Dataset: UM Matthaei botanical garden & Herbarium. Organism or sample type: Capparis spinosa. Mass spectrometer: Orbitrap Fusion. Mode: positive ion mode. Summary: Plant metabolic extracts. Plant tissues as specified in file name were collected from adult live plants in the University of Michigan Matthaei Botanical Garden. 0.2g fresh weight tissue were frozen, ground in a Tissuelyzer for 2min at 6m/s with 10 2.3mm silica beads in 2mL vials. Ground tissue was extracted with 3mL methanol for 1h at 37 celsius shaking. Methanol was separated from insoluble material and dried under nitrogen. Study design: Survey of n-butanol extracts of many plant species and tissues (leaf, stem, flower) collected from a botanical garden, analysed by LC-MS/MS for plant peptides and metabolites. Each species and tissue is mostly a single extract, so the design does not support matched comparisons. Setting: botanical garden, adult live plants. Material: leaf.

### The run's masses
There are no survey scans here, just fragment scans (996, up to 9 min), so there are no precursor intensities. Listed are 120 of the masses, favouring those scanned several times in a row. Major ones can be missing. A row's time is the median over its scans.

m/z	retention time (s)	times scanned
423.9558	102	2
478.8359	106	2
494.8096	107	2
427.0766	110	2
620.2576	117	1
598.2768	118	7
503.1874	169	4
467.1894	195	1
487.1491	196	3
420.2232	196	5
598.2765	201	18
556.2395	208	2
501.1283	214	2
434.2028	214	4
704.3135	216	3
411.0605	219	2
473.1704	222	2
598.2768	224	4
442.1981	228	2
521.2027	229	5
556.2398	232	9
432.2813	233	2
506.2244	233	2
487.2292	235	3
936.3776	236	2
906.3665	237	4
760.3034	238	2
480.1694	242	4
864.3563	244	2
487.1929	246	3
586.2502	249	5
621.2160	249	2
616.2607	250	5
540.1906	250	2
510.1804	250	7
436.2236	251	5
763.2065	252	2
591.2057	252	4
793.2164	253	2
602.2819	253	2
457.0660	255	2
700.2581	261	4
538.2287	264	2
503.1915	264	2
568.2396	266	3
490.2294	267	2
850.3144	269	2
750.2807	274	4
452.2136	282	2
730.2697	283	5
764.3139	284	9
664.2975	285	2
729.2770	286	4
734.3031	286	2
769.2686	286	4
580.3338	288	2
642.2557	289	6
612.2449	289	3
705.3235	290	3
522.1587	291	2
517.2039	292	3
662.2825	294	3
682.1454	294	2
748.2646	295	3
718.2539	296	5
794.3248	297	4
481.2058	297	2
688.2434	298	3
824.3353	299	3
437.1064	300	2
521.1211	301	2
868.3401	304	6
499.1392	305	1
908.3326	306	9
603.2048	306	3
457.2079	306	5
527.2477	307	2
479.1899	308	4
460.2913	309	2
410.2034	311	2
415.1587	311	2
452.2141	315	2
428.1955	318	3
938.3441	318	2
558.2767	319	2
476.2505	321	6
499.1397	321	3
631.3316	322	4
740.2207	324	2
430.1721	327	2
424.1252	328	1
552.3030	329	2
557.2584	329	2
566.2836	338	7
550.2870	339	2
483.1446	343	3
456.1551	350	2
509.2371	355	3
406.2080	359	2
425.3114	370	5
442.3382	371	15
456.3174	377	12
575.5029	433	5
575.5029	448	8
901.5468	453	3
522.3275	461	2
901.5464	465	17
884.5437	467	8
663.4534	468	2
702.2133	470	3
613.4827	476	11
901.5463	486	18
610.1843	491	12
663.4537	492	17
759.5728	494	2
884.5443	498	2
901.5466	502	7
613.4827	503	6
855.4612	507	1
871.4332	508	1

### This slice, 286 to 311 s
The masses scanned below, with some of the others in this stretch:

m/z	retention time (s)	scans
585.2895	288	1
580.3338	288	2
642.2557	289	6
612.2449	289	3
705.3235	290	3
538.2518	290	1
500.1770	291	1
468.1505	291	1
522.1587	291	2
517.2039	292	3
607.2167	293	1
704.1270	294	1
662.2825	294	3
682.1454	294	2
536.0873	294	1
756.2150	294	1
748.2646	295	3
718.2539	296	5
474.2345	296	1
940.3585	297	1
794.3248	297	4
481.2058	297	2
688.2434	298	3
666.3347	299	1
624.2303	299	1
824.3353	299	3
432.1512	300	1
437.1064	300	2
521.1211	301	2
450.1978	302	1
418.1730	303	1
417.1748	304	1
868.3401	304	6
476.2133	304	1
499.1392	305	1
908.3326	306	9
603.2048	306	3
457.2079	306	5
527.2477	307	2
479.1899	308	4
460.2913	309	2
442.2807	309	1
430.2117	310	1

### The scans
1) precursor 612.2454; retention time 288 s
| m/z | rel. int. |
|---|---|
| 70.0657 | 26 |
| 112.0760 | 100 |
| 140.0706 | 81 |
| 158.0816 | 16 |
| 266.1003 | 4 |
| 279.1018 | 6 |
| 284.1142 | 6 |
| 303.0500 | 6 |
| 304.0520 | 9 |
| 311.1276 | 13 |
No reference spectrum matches. Tentative formulas, best first: C32H38NO11+ 0.19. Low-mass fragments fit 158.0816 C7H12NO3+, 140.0706 C7H10NO2+, 112.0760 C6H10NO+, 70.0657 C4H8N+.

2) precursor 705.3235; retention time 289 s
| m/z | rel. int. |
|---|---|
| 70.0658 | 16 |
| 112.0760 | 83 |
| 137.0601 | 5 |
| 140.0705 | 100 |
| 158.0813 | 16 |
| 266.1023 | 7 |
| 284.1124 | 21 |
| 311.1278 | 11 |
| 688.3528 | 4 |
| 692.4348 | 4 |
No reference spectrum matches. Tentative formulas, best first: C35H49N2O13+ 0.27. Low-mass fragments fit 158.0813 C7H12NO3+, 140.0705 C7H10NO2+, 112.0760 C6H10NO+, 70.0658 C4H8N+.

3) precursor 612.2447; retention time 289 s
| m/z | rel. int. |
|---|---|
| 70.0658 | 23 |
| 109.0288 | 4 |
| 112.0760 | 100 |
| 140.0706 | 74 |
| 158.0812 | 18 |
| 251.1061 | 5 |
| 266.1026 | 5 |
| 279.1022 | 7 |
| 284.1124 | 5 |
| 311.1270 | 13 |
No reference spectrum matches. Tentative formulas, best first: C32H38NO11+ 0.53. Under C32H38NO11+: fragments: 311.1270 C19H19O4+, 284.1124 C13H18NO6+, 279.1022 C18H15O3+, 266.1026 C13H16NO5+, 251.1061 C17H15O2+, 158.0812 C7H12NO3+, 140.0706 C7H10NO2+, 112.0760 C6H10NO+, 109.0288 C6H5O2+, 70.0658 C4H8N+.

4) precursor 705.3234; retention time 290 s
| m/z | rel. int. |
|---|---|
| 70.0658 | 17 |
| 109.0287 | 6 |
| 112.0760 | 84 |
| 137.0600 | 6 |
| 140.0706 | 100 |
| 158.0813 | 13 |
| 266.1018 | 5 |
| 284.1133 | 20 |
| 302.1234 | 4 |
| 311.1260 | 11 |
Best ion formula, uncertain: C35H49N2O13+. Another ion of the same compound would help confirm this.
Peak assignments:
- 70.0658 C4H8N+
- 109.0287 C6H5O2+
- 112.0760 C6H10NO+
- 137.0600 C8H9O2+
- 140.0706 C7H10NO2+
- 158.0813 C7H12NO3+
- 266.1018 C13H16NO5+
- 284.1133 C13H18NO6+
- 302.1234 C13H20NO7+

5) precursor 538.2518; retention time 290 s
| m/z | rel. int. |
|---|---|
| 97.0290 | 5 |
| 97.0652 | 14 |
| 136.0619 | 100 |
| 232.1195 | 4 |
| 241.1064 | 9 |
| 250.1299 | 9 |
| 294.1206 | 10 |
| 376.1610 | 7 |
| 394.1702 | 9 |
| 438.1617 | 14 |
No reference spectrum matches. No formula scored well. Low-mass fragments fit 136.0619 C5H6N5+, 97.0652 C6H9O+, 97.0290 C5H5O2+.

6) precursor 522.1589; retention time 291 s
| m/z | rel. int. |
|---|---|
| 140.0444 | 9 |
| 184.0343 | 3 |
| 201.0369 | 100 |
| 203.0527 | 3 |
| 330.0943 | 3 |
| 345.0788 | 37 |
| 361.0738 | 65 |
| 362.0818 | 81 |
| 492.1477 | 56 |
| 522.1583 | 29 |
Ion C22H29NNaO12+, likely [M+Na]+ of C22H29NO12; structure open.
Peak assignments:
- 201.0369 C6H10NaO6+
- 345.0788 C12H18NaO10+
- 361.0738 C12H18NaO11+
- 492.1477 C21H27NNaO11+ (loss of CH2O)
- 522.1583 C22H29NNaO12+ (precursor)
Structure candidates for C22H29NO12 [M+Na]+, most likely first:
- COn1cc(CC2(O)C(=O)OC(C(CO)OC3OC(CO)C(O)C(O)C3O)C2O)c2ccccc21: 0.44
- COn1cc(CC2(O)C(=O)OC(C(O)COC3OC(CO)C(O)C(O)C3O)C2O)c2ccccc21 (in silico): 0.04
- not listed: 0.52

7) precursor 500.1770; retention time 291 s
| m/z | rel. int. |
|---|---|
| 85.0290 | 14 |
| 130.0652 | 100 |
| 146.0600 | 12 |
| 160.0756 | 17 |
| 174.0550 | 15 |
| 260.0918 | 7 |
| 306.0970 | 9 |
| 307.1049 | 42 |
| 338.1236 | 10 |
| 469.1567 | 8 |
Comes out with scan 6, and together they fit one molecule, C22H29NO12, as [M+Na]+ there and [M+H]+ here. So this ion is probably C22H30NO12+.
Peak assignments:
- 85.0290 C4H5O2+
- 130.0652 C9H8N+
- 146.0600 C9H8NO+
- 160.0756 C10H10NO+
- 174.0550 C10H8NO2+
- 260.0918 C14H14NO4+
- 306.0970 C15H16NO6+
- 307.1049 C15H17NO6+•
- 338.1236 C16H20NO7+

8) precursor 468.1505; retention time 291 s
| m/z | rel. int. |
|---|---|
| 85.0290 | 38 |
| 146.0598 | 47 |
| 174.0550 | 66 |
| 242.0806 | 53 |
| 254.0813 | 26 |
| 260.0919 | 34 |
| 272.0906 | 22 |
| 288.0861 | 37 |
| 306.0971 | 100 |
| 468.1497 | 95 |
Composition C21H26NO11+; not identified further.
Peak assignments:
- 85.0290 C4H5O2+
- 146.0598 C9H8NO+
- 174.0550 C10H8NO2+
- 242.0806 C14H12NO3+
- 254.0813 C15H12NO3+
- 260.0919 C14H14NO4+
- 288.0861 C15H14NO5+
- 306.0971 C15H16NO6+
- 468.1497 C21H26NO11+ (precursor)

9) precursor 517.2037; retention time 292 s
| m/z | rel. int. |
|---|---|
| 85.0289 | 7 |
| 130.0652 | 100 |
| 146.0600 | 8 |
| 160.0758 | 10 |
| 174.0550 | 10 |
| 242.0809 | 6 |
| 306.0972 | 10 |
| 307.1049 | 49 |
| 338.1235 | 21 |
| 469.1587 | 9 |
Elutes with scan 6, and the two masses fit one molecule, C22H29NO12, as [M+Na]+ there and [M+NH4]+ here. [M+NH4]+ of C22H29NO12; a weak lead is O=C(O)Cc1cn(C2OC(CO)C(O)C(O)C2OC2OC(CO)C(O)C(O)C2O)c2ccccc12 or something close to it.
Peak assignments:
- 85.0289 C4H5O2+
- 130.0652 C9H8N+
- 146.0600 C9H8NO+
- 160.0758 C10H10NO+
- 174.0550 C10H8NO2+
- 242.0809 C14H12NO3+
- 306.0972 C15H16NO6+
- 307.1049 C15H17NO6+•
- 338.1235 C16H20NO7+

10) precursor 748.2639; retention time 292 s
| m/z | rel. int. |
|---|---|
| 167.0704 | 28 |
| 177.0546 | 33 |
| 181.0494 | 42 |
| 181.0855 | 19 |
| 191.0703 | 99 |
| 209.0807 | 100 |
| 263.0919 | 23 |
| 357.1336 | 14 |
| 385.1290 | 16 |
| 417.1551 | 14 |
Best ion formula, uncertain: C30H47NNaO19+. Another ion of the same compound would help confirm this.
Peak assignments:
- 167.0704 C9H11O3+
- 177.0546 C10H9O3+
- 181.0494 C9H9O4+
- 181.0855 C10H13O3+
- 191.0703 C11H11O3+
- 209.0807 C11H13O4+
- 263.0919 C14H15O5+
- 357.1336 C20H21O6+
- 385.1290 C21H21O7+

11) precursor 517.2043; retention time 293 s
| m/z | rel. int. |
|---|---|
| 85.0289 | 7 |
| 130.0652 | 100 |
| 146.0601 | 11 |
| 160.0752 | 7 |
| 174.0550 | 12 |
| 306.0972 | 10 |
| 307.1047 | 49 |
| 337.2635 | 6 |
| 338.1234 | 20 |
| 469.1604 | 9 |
Elutes with scan 6, and the two masses fit one molecule, C22H29NO12, as [M+Na]+ there and [M+NH4]+ here. [M+NH4]+ of C22H29NO12; a weak lead is O=C(O)Cc1cn(C2OC(CO)C(O)C(O)C2OC2OC(CO)C(O)C(O)C2O)c2ccccc12 or something close to it.
Peak assignments:
- 85.0289 C4H5O2+
- 130.0652 C9H8N+
- 146.0601 C9H8NO+
- 160.0752 C10H10NO+
- 174.0550 C10H8NO2+
- 306.0972 C15H16NO6+
- 307.1047 C15H17NO6+•
- 338.1234 C16H20NO7+

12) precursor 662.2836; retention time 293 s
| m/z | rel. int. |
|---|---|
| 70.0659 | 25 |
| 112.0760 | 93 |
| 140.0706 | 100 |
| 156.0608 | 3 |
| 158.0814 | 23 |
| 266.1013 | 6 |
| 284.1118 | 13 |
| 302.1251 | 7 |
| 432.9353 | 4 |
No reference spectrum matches. No formula scored well. Low-mass fragments fit 158.0814 C7H12NO3+, 140.0706 C7H10NO2+, 112.0760 C6H10NO+.

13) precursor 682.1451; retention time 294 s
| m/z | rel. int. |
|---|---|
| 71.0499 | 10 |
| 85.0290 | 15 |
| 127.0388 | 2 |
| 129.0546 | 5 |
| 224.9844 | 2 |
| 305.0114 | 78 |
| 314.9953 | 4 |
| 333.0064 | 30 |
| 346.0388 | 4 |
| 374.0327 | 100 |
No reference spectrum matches. No formula scored well. Low-mass fragments fit 129.0546 C6H9O3+, 85.0290 C4H5O2+, 71.0499 C4H7O+.

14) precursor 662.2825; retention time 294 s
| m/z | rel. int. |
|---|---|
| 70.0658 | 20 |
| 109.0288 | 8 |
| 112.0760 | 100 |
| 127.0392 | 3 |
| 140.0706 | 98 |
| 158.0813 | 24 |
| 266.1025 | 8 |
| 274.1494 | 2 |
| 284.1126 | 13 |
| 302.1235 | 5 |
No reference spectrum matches. Tentative formulas, best first: C33H44NO13+ 0.21. Low-mass fragments fit 158.0813 C7H12NO3+, 140.0706 C7H10NO2+, 112.0760 C6H10NO+, 109.0288 C6H5O2+, 70.0658 C4H8N+.

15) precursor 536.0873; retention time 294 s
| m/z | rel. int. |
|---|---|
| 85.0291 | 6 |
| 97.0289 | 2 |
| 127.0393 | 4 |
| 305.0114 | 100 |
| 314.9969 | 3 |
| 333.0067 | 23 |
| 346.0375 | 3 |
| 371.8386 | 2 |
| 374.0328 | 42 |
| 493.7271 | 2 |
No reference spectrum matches. No formula scored well. Precursor loses C8H13NO5 to 333.0067. Low-mass fragments fit 85.0291 C4H5O2+.

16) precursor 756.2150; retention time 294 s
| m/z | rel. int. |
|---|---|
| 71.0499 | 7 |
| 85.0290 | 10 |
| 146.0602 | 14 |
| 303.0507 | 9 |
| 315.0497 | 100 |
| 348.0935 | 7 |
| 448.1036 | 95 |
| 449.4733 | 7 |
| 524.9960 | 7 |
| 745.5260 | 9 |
Best ion formula, uncertain: C36H38NO17+. Another ion of the same compound would help confirm this.
Peak assignments:
- 71.0499 C4H7O+
- 85.0290 C4H5O2+
- 146.0602 C9H8NO+
- 303.0507 C15H11O7+
- 315.0497 C16H11O7+
- 348.0935 C13H18NO10+
- 448.1036 C24H18NO8+

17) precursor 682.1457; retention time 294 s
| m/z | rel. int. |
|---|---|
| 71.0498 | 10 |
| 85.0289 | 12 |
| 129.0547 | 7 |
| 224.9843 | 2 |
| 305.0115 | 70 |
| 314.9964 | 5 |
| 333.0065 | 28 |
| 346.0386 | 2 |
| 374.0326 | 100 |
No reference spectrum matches. No formula scored well. Low-mass fragments fit 129.0547 C6H9O3+, 85.0289 C4H5O2+, 71.0498 C4H7O+.

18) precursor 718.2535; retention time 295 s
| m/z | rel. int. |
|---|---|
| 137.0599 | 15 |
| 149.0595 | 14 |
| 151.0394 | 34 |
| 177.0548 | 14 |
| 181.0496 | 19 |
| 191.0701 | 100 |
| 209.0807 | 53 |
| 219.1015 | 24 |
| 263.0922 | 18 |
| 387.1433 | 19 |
Best ion formula, uncertain: C29H45NNaO18+. Another ion of the same compound would help confirm this.
Peak assignments:
- 137.0599 C8H9O2+
- 149.0595 C9H9O2+
- 151.0394 C8H7O3+
- 177.0548 C10H9O3+
- 181.0496 C9H9O4+
- 191.0701 C11H11O3+
- 209.0807 C11H13O4+
- 219.1015 C13H15O3+
- 263.0922 C14H15O5+

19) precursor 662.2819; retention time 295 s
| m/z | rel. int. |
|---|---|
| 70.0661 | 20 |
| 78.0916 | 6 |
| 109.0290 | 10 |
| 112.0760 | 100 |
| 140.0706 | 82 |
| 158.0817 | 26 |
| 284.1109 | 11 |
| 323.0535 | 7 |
Best ion formula, uncertain: C30H46NO15+. The selected precursor is its M+2 isotope peak.

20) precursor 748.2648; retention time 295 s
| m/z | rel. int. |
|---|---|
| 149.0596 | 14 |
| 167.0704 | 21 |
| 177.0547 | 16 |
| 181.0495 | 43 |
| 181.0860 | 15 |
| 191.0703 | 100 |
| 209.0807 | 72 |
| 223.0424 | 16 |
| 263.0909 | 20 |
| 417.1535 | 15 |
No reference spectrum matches. Tentative formulas, best first: C32H46NO19+ 0.70. Top candidate: [M+NH4]+ of C32H42O19. Under C32H46NO19+: fragments: 417.1535 C22H25O8+, 263.0909 C14H15O5+, 209.0807 C11H13O4+, 191.0703 C11H11O3+, 181.0860 C10H13O3+, 181.0495 C9H9O4+, 177.0547 C10H9O3+, 167.0704 C9H11O3+, 149.0596 C9H9O2+.

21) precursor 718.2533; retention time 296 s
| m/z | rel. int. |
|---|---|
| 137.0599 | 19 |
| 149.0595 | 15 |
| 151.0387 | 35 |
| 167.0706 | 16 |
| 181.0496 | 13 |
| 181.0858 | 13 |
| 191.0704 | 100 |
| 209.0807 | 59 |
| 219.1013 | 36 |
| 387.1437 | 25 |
Best ion formula, uncertain: C29H45NNaO18+. Another ion of the same compound would help confirm this.
Peak assignments:
- 137.0599 C8H9O2+
- 149.0595 C9H9O2+
- 151.0387 C8H7O3+
- 167.0706 C9H11O3+
- 181.0496 C9H9O4+
- 181.0858 C10H13O3+
- 191.0704 C11H11O3+
- 209.0807 C11H13O4+
- 219.1013 C13H15O3+
- 387.1437 C21H23O7+

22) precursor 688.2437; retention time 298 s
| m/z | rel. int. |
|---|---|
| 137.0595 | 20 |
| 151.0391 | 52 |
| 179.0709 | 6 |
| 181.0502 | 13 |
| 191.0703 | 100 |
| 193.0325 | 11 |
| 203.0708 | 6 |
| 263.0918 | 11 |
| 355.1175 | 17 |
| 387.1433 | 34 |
Best ion formula, uncertain: C34H42NO12S+.
Peak assignments:
- 137.0595 C8H9O2+
- 151.0391 C8H7O3+
- 179.0709 C10H11O3+
- 181.0502 C9H9O4+
- 191.0703 C11H11O3+
- 193.0325 C10H9O2S+
- 203.0708 C12H11O3+
- 263.0918 C14H15O5+
- 355.1175 C20H19O6+
- 387.1433 C21H23O7+

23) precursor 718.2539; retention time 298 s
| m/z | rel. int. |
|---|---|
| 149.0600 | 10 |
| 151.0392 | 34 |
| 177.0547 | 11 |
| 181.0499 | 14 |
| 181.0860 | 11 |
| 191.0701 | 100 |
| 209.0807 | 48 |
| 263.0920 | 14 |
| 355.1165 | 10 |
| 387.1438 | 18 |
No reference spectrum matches. Tentative formulas, best first: C29H45NNaO18+ 0.41; C31H44NO18+ 0.32.

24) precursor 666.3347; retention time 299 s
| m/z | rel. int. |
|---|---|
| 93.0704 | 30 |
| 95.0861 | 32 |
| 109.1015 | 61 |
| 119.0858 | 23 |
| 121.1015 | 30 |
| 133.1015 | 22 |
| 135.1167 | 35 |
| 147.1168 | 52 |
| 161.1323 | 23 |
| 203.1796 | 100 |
Ion C30H52NO15+, likely [M+NH4]+ of C30H48O15; structure open.
Peak assignments:
- 93.0704 C7H9+
- 95.0861 C7H11+
- 109.1015 C8H13+
- 119.0858 C9H11+
- 121.1015 C9H13+
- 133.1015 C10H13+
- 135.1167 C10H15+
- 147.1168 C11H15+
- 161.1323 C12H17+
- 203.1796 C15H23+

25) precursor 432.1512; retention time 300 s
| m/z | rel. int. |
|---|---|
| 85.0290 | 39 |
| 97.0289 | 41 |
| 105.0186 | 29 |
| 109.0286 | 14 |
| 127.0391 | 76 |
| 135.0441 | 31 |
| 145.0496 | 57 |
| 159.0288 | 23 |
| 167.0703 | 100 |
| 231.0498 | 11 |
Ion C18H26NO11+, likely [M+NH4]+ of C18H22O11; structure open. Class: Organooxygen compounds.
Peak assignments:
- 85.0290 C4H5O2+
- 97.0289 C5H5O2+
- 105.0186 C3H5O4+
- 109.0286 C6H5O2+
- 127.0391 C6H7O3+
- 135.0441 C8H7O2+
- 145.0496 C6H9O4+
- 159.0288 C6H7O5+
- 167.0703 C9H11O3+
- 231.0498 C9H11O7+

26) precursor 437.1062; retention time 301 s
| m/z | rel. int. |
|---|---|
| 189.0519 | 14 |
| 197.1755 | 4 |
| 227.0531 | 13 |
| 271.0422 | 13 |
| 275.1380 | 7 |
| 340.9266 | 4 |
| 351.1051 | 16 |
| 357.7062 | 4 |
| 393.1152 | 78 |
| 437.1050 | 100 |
Comes out with scan 25, and the two masses fit one molecule, C18H22O11, as [M+NH4]+ there and [M+Na]+ here. The ion is then C18H22NaO11+.
Peak assignments:
- 189.0519 C9H10NaO3+
- 227.0531 C8H12NaO6+
- 271.0422 C9H12NaO8+
- 351.1051 C15H20NaO8+ (loss of C3H2O3)
- 393.1152 C17H22NaO9+ (loss of CO2)
- 437.1050 C18H22NaO11+ (precursor)

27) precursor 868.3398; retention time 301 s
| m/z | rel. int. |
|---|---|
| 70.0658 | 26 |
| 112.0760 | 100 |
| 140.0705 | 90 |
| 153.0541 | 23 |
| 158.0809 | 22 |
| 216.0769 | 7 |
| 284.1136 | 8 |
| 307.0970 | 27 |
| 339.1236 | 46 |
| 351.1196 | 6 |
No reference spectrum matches. No formula scored well. Low-mass fragments fit 140.0705 C7H10NO2+, 112.0760 C6H10NO+, 70.0658 C4H8N+.

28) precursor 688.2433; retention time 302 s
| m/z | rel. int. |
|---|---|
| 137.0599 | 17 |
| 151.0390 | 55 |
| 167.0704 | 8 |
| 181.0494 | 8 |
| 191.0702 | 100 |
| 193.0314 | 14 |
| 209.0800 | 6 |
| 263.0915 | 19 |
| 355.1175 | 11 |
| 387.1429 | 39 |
Best ion formula, uncertain: C34H42NO12S+.
Peak assignments:
- 137.0599 C8H9O2+
- 151.0390 C8H7O3+
- 167.0704 C9H11O3+
- 181.0494 C9H9O4+
- 191.0702 C11H11O3+
- 193.0314 C10H9O2S+
- 209.0800 C11H13O4+
- 263.0915 C14H15O5+
- 355.1175 C20H19O6+

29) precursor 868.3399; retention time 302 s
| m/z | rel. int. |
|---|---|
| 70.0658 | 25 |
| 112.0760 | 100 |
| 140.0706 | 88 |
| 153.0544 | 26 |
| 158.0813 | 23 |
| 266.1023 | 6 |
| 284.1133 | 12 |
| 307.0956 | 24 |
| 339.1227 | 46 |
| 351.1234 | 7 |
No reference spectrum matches. No formula scored well. Low-mass fragments fit 158.0813 C7H12NO3+, 140.0706 C7H10NO2+, 112.0760 C6H10NO+, 70.0658 C4H8N+.

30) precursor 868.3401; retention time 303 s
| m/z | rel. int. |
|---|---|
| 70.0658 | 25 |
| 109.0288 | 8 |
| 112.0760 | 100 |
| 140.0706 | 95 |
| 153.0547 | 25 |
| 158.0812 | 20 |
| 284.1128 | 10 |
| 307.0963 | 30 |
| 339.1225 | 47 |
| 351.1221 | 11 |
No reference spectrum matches. No formula scored well. Low-mass fragments fit 158.0812 C7H12NO3+, 153.0547 C8H9O3+, 140.0706 C7H10NO2+, 112.0760 C6H10NO+, 109.0288 C6H5O2+, 70.0658 C4H8N+.

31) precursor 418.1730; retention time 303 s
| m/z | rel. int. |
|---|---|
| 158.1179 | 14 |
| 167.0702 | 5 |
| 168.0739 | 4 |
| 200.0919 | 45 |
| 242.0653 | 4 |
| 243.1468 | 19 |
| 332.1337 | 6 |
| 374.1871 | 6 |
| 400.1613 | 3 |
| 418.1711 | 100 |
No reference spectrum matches. No formula scored well. Low-mass fragments fit 158.1179 C8H16NO2+.

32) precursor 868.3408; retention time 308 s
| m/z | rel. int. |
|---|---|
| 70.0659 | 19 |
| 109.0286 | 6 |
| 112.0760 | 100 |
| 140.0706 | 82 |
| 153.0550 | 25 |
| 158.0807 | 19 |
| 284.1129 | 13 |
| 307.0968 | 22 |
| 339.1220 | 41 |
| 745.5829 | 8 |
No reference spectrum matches. No formula scored well. Low-mass fragments fit 153.0550 C8H9O3+, 140.0706 C7H10NO2+, 112.0760 C6H10NO+, 109.0286 C6H5O2+.

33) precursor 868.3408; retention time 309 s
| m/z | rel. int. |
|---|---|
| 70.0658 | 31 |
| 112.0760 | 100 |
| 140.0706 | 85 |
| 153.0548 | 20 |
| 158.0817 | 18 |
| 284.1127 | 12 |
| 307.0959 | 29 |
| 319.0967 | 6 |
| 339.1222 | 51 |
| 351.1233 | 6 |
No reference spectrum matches. No formula scored well. Low-mass fragments fit 158.0817 C7H12NO3+, 153.0548 C8H9O3+, 140.0706 C7H10NO2+, 112.0760 C6H10NO+, 70.0658 C4H8N+.

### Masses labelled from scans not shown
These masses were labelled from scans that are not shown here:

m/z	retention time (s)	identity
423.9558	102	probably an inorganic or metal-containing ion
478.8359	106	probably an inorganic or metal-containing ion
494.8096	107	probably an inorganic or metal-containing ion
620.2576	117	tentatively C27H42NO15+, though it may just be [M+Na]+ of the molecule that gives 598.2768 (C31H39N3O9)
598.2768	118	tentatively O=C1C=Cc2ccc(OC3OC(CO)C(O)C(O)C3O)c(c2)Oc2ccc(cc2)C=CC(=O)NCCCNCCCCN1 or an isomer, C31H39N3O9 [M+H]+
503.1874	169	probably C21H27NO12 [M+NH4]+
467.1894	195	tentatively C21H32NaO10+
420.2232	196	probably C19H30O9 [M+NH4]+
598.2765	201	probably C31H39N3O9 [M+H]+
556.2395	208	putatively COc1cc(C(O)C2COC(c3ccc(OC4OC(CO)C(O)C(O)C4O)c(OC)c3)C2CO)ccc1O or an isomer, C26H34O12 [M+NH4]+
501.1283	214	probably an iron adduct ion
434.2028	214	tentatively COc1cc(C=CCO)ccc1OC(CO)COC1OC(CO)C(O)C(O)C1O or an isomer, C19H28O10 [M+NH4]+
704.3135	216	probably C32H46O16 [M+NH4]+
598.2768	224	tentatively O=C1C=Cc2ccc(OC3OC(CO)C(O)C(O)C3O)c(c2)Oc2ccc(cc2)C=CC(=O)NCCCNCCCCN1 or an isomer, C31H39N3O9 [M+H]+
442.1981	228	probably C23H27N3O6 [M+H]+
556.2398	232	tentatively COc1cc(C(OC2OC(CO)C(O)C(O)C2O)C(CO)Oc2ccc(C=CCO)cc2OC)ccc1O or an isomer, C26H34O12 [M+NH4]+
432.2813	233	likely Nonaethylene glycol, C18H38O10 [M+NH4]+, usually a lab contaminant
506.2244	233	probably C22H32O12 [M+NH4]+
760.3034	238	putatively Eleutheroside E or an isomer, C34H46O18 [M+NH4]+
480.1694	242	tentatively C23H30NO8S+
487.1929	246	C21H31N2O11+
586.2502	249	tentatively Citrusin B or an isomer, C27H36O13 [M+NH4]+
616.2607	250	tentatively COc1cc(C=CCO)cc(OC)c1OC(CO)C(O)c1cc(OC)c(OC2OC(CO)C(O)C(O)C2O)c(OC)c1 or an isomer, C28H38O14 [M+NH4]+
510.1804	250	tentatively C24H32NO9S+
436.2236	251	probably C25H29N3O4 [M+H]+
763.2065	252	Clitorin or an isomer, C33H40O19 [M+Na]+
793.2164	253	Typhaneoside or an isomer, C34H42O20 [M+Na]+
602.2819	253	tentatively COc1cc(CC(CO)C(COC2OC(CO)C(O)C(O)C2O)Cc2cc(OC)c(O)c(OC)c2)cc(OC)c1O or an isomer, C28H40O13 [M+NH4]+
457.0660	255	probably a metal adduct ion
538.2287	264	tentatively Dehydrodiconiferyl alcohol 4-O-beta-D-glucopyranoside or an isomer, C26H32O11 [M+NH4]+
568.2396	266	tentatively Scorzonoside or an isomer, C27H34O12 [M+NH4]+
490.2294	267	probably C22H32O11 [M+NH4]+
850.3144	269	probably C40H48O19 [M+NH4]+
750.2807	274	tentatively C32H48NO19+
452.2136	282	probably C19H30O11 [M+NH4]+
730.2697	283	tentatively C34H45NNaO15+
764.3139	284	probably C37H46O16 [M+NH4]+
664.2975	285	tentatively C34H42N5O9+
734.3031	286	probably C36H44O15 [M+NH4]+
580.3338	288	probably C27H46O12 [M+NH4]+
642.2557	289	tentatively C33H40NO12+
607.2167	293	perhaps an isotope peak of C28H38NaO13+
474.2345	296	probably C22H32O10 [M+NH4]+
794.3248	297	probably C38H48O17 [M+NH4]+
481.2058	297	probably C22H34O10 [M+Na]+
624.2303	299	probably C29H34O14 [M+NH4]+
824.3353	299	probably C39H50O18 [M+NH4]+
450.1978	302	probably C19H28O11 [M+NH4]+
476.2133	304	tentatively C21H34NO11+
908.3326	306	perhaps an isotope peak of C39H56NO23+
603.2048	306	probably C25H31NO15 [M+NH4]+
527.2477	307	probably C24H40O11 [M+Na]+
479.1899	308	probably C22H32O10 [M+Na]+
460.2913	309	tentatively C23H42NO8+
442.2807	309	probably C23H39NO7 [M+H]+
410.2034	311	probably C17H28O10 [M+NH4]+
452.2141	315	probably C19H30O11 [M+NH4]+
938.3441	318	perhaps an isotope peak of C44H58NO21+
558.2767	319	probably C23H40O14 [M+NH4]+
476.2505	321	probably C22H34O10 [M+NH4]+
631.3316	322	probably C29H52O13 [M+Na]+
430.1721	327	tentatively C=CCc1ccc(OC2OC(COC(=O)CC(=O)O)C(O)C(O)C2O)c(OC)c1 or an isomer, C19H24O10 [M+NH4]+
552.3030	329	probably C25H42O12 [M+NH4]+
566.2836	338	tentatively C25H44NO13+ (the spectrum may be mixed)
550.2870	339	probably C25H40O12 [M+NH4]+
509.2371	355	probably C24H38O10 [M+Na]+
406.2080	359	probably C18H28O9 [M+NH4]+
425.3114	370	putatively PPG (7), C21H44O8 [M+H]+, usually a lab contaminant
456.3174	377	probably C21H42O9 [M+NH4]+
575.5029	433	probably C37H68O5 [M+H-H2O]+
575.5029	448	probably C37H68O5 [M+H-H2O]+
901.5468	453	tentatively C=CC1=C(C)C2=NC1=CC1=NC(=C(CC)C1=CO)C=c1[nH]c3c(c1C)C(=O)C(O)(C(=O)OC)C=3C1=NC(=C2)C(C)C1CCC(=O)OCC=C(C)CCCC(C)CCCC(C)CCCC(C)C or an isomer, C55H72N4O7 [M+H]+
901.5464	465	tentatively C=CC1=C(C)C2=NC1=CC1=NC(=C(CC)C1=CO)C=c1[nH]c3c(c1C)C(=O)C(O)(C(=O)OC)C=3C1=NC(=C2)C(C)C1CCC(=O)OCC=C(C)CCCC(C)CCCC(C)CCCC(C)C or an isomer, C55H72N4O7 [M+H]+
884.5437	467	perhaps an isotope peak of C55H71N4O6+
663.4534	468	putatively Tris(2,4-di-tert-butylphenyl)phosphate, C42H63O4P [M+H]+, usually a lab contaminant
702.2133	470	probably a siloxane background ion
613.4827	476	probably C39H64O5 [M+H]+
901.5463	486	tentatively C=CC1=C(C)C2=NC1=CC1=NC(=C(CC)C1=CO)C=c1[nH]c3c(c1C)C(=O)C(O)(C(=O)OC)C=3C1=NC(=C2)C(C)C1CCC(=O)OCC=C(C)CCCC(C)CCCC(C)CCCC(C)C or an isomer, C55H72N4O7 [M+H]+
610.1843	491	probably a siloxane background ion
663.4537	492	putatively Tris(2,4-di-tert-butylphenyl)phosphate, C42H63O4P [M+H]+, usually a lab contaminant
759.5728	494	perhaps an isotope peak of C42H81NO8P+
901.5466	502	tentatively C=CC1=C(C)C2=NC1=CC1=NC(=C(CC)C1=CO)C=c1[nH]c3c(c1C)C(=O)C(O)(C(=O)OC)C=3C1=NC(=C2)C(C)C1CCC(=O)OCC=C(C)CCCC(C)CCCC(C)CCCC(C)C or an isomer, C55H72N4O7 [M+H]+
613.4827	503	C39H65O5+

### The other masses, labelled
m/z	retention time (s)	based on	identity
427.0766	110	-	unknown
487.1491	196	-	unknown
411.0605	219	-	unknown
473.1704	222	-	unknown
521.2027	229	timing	probably [M+H-H2O]+ of the molecule that gives 556.2398 (C26H34O12)
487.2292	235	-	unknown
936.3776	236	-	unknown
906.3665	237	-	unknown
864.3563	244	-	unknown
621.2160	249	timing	probably [M+Na]+ of the molecule that gives 616.2607 (C28H38O14)
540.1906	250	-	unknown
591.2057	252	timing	probably [M+Na]+ of the molecule that gives 586.2502 (tentatively Citrusin B or an isomer)
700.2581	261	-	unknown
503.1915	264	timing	probably [M+H-H2O]+ of the molecule that gives 538.2287 (C26H32O11)
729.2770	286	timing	probably [M+H-H2O]+ of the molecule that gives 764.3139 (C37H46O16)
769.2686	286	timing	probably [M+Na]+ of the molecule that gives 764.3139 (C37H46O16)
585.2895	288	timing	probably [M+Na]+ of the molecule that gives 580.3338 (C27H46O12)
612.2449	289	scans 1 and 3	unknown
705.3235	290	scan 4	tentatively C35H49N2O13+
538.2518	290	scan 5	unknown
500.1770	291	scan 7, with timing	probably [M+H]+ of the molecule that gives 517.2039 (C22H29NO12)
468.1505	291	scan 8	C21H26NO11+
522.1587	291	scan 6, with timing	probably [M+Na]+ of the molecule that gives 517.2039 (C22H29NO12)
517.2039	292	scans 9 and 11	tentatively O=C(O)Cc1cn(C2OC(CO)C(O)C(O)C2OC2OC(CO)C(O)C(O)C2O)c2ccccc12 or an isomer, C22H29NO12 [M+NH4]+
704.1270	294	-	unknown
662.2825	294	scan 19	perhaps an isotope peak of C30H46NO15+
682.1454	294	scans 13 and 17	unknown
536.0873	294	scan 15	unknown
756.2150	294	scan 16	tentatively C36H38NO17+
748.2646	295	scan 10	tentatively C30H47NNaO19+
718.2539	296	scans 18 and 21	tentatively C29H45NNaO18+
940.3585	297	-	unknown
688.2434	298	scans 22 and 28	tentatively C34H42NO12S+
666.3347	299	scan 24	probably C30H48O15 [M+NH4]+
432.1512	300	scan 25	probably C18H22O11 [M+NH4]+
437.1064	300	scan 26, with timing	probably [M+Na]+ of the molecule that gives 432.1512 (C18H22O11)
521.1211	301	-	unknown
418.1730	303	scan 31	unknown
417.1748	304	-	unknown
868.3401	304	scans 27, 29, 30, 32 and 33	unknown
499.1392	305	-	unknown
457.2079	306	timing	probably [M+H]+ of the molecule that gives 479.1899 (C22H32O10)
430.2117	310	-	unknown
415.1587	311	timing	probably [M+Na]+ of the molecule that gives 410.2034 (C17H28O10)
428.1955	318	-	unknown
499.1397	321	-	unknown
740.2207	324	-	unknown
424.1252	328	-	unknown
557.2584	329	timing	probably [M+Na]+ of the molecule that gives 552.3030 (C25H42O12)
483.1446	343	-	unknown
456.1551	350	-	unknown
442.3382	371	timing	probably [M+NH4]+ of the molecule that gives 425.3114 (putatively PPG (7)), usually a lab contaminant
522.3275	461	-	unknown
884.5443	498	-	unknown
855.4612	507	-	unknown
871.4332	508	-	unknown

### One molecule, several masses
- At 232 s, 2 masses probably come from one molecule, tentatively COc1cc(C(OC2OC(CO)C(O)C(O)C2O)C(CO)Oc2ccc(C=CCO)cc2OC)ccc1O or an isomer (C26H34O12): 556.2398 [M+NH4]+ and 521.2027 [M+H-H2O]+.
- At 249 s, 2 masses probably come from one molecule, tentatively Citrusin B or an isomer (C27H36O13): 586.2502 [M+NH4]+ and 591.2057 [M+Na]+.
- At 250 s, 2 masses probably come from one molecule, tentatively COc1cc(C=CCO)cc(OC)c1OC(CO)C(O)c1cc(OC)c(OC2OC(CO)C(O)C(O)C2O)c(OC)c1 or an isomer (C28H38O14): 616.2607 [M+NH4]+ and 621.2160 [M+Na]+.
- At 264 s, 2 masses probably come from one molecule, tentatively Dehydrodiconiferyl alcohol 4-O-beta-D-glucopyranoside or an isomer (C26H32O11): 538.2287 [M+NH4]+ and 503.1915 [M+H-H2O]+.
- At 284 s, 3 masses probably come from one molecule, C37H46O16: 764.3139 [M+NH4]+, 769.2686 [M+Na]+ and 729.2770 [M+H-H2O]+.
- At 288 s, 2 masses probably come from one molecule, C27H46O12: 580.3338 [M+NH4]+ and 585.2895 [M+Na]+.
- At 292 s, 3 masses probably come from one molecule, tentatively O=C(O)Cc1cn(C2OC(CO)C(O)C(O)C2OC2OC(CO)C(O)C(O)C2O)c2ccccc12 or an isomer (C22H29NO12): 517.2039 [M+NH4]+, 500.1770 [M+H]+ and 522.1587 [M+Na]+.
- At 300 s, 2 masses probably come from one molecule, C18H22O11: 432.1512 [M+NH4]+ and 437.1064 [M+Na]+.
- At 308 s, 2 masses probably come from one molecule, C22H32O10: 479.1899 [M+Na]+ and 457.2079 [M+H]+.
- At 311 s, 2 masses probably come from one molecule, C17H28O10: 410.2034 [M+NH4]+ and 415.1587 [M+Na]+.
- At 329 s, 2 masses probably come from one molecule, C25H42O12: 552.3030 [M+NH4]+ and 557.2584 [M+Na]+.
- At 370 s, 2 masses probably come from one molecule, putatively PPG (7) (C21H44O8), usually a lab contaminant: 425.3114 [M+H]+ and 442.3382 [M+NH4]+.